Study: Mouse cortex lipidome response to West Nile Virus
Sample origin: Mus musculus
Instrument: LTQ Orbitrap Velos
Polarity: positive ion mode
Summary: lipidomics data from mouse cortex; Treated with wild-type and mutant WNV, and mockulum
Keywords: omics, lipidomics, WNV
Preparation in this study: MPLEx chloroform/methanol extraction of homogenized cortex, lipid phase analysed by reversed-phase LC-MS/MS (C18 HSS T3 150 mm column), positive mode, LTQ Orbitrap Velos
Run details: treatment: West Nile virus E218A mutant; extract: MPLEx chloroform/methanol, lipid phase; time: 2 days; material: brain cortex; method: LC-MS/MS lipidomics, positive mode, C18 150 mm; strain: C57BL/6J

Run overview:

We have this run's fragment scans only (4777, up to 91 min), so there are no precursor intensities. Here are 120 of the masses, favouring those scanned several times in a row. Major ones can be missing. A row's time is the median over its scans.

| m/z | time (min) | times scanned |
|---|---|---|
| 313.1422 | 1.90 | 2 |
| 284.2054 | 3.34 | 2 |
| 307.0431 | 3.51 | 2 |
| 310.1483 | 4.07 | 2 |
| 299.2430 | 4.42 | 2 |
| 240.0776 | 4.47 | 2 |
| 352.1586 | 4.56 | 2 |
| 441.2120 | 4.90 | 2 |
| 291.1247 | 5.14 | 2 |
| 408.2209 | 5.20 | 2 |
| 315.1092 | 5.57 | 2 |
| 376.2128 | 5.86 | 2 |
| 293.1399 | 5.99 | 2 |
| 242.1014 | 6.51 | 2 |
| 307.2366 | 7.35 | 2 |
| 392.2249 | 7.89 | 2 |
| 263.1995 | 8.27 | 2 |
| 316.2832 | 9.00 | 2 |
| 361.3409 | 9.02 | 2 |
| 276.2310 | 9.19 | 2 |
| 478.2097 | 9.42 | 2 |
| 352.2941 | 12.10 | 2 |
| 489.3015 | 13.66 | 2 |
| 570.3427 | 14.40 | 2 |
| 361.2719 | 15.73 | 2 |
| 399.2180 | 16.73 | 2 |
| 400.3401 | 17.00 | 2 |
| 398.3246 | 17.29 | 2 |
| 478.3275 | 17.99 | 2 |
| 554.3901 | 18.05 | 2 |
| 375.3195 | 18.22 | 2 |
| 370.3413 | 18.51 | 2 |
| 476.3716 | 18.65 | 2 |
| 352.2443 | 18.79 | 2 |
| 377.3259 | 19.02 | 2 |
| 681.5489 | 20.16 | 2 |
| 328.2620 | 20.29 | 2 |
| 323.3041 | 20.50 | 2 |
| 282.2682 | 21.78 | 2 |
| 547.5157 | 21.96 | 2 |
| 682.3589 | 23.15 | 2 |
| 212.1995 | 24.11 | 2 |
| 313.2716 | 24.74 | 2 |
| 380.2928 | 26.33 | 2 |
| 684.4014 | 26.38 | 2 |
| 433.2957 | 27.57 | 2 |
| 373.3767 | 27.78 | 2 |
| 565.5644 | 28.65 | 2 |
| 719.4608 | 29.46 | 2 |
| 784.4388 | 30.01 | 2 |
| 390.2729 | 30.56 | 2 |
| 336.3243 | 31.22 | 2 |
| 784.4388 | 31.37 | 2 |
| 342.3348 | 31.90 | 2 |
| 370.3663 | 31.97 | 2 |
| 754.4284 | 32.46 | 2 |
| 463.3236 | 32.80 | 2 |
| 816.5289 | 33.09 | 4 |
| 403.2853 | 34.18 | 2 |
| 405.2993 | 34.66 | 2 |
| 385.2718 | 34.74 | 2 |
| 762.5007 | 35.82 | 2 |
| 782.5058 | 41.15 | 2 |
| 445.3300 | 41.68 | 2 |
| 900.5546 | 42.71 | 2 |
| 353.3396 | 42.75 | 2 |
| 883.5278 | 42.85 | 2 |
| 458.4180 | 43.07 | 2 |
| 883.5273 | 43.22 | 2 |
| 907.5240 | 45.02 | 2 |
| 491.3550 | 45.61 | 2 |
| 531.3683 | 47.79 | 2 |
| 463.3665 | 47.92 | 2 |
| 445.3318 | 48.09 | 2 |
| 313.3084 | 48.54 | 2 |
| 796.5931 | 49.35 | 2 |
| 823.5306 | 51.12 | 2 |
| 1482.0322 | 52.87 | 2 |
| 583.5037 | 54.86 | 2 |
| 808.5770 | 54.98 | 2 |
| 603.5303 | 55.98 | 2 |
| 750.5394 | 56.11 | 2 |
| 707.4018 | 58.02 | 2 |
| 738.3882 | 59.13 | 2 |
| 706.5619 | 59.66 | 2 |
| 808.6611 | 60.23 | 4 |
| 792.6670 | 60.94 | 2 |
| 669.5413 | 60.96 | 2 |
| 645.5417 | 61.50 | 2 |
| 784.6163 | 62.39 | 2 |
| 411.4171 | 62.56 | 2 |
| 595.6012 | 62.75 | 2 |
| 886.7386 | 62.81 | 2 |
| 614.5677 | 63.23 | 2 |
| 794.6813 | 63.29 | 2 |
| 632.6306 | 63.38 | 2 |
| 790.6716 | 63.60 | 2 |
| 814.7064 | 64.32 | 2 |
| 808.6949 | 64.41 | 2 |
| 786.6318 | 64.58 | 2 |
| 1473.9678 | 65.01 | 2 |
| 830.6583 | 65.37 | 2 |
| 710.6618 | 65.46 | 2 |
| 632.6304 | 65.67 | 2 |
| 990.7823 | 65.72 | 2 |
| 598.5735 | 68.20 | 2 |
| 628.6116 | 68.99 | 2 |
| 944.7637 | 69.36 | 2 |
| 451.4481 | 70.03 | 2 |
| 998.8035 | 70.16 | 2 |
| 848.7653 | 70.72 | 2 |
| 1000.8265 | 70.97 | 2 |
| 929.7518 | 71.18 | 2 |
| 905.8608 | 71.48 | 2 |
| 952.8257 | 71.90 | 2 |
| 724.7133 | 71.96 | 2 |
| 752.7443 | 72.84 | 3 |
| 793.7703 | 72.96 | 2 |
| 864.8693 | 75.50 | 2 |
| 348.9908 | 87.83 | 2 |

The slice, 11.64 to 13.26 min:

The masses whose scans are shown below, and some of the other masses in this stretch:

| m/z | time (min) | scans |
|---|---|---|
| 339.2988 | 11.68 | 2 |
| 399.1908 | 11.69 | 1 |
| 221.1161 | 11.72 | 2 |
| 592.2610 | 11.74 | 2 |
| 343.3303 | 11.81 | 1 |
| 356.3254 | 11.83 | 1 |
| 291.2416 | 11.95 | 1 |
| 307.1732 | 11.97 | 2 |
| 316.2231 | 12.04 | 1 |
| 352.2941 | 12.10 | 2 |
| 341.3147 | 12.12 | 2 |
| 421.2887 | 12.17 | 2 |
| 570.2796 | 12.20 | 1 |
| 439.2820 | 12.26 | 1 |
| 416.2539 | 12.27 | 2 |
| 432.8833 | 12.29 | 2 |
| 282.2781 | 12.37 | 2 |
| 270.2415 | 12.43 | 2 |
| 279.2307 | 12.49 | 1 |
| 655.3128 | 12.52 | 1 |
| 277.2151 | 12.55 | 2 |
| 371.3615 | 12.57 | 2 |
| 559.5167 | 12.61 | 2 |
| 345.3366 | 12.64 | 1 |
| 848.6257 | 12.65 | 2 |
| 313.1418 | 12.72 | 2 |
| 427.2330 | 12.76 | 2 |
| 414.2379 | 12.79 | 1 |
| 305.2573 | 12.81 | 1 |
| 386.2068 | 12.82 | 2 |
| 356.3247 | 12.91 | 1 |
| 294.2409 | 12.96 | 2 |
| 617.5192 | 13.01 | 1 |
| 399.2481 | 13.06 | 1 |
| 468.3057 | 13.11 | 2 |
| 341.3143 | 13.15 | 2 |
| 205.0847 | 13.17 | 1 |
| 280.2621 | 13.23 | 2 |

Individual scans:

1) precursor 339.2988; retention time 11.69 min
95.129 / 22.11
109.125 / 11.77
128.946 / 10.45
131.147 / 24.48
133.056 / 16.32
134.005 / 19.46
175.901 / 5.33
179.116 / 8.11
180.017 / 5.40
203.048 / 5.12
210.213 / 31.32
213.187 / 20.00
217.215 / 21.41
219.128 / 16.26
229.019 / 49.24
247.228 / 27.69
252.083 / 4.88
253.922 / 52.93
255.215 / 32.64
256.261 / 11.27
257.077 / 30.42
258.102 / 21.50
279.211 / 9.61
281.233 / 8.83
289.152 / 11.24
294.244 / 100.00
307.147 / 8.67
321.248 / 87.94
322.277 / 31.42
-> Tentative composition C20H39N2O2+. Much of the strong signal is not assigned to this ion.

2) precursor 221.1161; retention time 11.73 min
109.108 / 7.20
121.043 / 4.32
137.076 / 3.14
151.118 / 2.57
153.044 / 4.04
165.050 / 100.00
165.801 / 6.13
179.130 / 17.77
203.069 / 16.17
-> The ion is C13H17O3+. A better scan would help confirm this. Much of the strong signal is not assigned to this ion.

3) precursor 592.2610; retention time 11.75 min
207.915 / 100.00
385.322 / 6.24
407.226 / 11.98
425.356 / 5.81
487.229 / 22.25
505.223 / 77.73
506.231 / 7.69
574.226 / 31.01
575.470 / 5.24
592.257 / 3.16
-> The ion is C28H44NNaO9P+. A better scan would help confirm this.

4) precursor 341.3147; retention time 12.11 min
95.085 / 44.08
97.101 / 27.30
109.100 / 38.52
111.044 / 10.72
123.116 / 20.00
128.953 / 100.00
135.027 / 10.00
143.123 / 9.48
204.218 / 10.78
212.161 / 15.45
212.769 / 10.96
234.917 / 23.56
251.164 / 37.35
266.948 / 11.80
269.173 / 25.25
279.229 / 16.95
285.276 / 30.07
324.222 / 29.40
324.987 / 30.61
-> Fragments with one fitting formula: 123.116 C9H15+, 111.044 C6H7O2+, 109.100 C8H13+, 97.101 C7H13+, 95.085 C7H11+.

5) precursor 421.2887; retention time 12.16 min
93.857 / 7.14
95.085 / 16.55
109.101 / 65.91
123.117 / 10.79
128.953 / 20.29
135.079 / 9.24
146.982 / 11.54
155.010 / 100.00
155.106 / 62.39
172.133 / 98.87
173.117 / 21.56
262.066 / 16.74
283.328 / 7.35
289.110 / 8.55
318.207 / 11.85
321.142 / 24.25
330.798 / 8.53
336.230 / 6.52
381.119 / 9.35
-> Fragments with one fitting formula: 173.117 C9H17O3+, 172.133 C9H18NO2+, 123.117 C9H15+, 109.101 C8H13+, 95.085 C7H11+.

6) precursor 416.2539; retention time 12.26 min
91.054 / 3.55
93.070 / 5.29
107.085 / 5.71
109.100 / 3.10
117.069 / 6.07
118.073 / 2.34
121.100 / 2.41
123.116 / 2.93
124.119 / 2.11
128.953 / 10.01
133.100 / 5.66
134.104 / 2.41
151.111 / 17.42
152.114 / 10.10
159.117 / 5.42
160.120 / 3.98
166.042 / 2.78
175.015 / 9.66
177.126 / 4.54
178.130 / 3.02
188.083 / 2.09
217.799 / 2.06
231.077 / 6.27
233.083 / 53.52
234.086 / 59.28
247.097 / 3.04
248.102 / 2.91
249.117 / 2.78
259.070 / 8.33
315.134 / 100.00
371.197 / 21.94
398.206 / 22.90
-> Neutral losses: C2H7N to 371.197. Fragments with one fitting formula: 159.117 C12H15+, 151.111 C10H15O+, 133.100 C10H13+, 117.069 C9H9+, 107.085 C8H11+, 93.070 C7H9+.

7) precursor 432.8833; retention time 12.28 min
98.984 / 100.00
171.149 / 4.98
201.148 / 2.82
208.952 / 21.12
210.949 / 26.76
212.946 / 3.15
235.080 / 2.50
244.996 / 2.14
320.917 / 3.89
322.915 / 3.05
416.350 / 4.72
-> Reads as inorganic or metal-containing ion. (p = 0.80)

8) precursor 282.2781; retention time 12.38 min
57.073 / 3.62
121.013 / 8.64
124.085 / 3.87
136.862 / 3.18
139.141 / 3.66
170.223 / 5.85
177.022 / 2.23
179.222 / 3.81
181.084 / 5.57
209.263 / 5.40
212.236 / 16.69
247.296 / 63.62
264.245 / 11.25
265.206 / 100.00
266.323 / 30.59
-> Tentative composition C18H36NO+. Much of the strong signal is not assigned to this ion.

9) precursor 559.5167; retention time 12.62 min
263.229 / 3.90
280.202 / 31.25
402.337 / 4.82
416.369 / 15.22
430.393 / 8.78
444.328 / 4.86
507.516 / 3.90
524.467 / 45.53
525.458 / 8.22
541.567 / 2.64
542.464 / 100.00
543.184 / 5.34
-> Tentative composition C36H67N2O2+. A better scan would help confirm this. Much of the strong signal is not assigned to this ion.

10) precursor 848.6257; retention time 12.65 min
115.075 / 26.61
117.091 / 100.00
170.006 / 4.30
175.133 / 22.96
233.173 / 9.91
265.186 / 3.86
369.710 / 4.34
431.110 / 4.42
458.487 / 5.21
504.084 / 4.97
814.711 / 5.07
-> [M+NH4]+ of C42H86O15, probably CC(O)COC(C)COC(C)COC(C)COC(C)COC(C)COC(C)COC(C)COC(C)COC(C)COC(C)COC(C)COC(C)COC(C)CO. (p = 0.76). Class: Organooxygen compounds.
Peak assignments: 115.075 C6H11O2+ | 117.091 C6H13O2+ | 175.133 C9H19O3+ | 233.173 C12H25O4+
Ranked candidates for C42H86O15 [M+NH4]+: CC(O)COC(C)COC(C)COC(C)COC(C)COC(C)COC(C)COC(C)COC(C)COC(C)COC(C)COC(C)COC(C)COC(C)CO, p=0.76 | none of these, p=0.24

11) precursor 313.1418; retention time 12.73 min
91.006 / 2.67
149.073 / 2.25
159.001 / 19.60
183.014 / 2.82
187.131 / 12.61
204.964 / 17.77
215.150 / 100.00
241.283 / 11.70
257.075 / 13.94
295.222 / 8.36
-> Tentative composition C19H21O4+. A better scan would help confirm this. Much of the strong signal is not assigned to this ion.

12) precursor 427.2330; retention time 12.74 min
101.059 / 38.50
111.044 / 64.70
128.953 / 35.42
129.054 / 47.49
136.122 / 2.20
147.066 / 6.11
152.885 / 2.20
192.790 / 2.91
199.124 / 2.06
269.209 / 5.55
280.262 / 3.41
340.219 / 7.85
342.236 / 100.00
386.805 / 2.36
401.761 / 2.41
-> Fragments with one fitting formula: 147.066 C7H7N4+, 129.054 C6H9O3+, 111.044 C6H7O2+, 101.059 C5H9O2+.

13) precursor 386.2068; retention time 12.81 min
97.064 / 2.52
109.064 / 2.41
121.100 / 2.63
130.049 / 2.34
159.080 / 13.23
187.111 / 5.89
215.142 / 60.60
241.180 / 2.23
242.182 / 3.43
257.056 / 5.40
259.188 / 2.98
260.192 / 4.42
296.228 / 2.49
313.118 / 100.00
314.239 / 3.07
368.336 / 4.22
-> Tentative formulas, best first: C19H33NO5P+ 0.66. If right, neutral C19H32NO5P, [M+H]+. Under C19H33NO5P+: fragments: 313.118 C15H22O5P+, 257.056 C11H14O5P+, 215.142 C15H19O+, 187.111 C13H15O+, 159.080 C11H11O+.

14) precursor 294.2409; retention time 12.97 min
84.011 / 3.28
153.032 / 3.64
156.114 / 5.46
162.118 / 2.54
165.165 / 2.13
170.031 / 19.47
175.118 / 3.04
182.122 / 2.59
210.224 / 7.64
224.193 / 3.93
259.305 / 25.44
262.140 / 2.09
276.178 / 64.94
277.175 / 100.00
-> The ion is C18H32NO2+. A better scan would help confirm this. Much of the strong signal is not assigned to this ion.

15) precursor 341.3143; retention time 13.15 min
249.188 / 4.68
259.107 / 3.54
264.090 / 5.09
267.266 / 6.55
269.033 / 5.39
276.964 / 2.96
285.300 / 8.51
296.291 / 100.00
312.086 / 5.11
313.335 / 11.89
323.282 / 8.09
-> Tentative composition C20H41N2O2+. Much of the strong signal is not assigned to this ion.

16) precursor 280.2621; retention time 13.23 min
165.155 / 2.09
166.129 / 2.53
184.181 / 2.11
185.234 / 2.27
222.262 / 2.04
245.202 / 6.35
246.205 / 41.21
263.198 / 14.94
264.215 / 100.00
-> The ion is C18H34NO+. A better scan would help confirm this. Much of the strong signal is not assigned to this ion.

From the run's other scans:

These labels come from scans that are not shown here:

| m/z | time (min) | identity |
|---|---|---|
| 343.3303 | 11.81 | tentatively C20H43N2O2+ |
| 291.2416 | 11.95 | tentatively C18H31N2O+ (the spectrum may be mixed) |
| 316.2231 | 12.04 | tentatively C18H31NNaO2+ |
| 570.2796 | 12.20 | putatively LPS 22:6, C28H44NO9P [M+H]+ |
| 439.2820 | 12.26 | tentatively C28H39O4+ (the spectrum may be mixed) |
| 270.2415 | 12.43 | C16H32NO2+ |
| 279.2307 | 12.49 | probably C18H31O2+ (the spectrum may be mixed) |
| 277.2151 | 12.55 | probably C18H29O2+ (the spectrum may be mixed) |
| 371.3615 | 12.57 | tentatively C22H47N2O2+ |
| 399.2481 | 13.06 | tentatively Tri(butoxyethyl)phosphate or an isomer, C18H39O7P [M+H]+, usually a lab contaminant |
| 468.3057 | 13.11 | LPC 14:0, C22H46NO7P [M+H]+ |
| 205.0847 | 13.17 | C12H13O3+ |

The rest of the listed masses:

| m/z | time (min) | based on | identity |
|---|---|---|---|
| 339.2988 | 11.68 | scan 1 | tentatively C20H39N2O2+ (the spectrum may be mixed) |
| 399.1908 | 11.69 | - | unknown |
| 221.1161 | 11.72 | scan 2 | probably C13H17O3+ (the spectrum may be mixed) |
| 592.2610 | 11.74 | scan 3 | probably C28H44NNaO9P+ |
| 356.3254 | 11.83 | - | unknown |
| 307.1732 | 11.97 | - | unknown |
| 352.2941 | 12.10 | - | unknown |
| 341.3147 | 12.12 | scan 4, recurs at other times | unknown (perhaps background, or a peak's tail) |
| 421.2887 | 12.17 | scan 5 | unknown |
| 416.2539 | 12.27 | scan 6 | unknown |
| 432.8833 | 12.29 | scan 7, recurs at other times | probably an inorganic or metal-containing ion (perhaps background, or a peak's tail) |
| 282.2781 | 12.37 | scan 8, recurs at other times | tentatively C18H36NO+ (the spectrum may be mixed) (perhaps background, or a peak's tail) |
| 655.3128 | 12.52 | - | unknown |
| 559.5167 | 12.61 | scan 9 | tentatively C36H67N2O2+ (the spectrum may be mixed) |
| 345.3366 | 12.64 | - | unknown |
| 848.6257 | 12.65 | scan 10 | likely CC(O)COC(C)COC(C)COC(C)COC(C)COC(C)COC(C)COC(C)COC(C)COC(C)COC(C)COC(C)COC(C)COC(C)CO, C42H86O15 [M+NH4]+, usually a lab contaminant |
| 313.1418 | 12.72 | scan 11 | tentatively C19H21O4+ (the spectrum may be mixed) |
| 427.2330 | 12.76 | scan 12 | unknown |
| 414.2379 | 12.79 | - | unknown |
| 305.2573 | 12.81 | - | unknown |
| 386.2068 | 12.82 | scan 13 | unknown |
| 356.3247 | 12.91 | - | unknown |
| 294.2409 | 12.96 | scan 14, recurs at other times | probably C18H32NO2+ (the spectrum may be mixed) (perhaps background, or a peak's tail) |
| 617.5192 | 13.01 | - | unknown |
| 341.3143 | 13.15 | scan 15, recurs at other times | tentatively C20H41N2O2+ (the spectrum may be mixed) (perhaps background, or a peak's tail) |
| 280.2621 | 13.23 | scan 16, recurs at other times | probably C18H34NO+ (the spectrum may be mixed) (perhaps background, or a peak's tail) |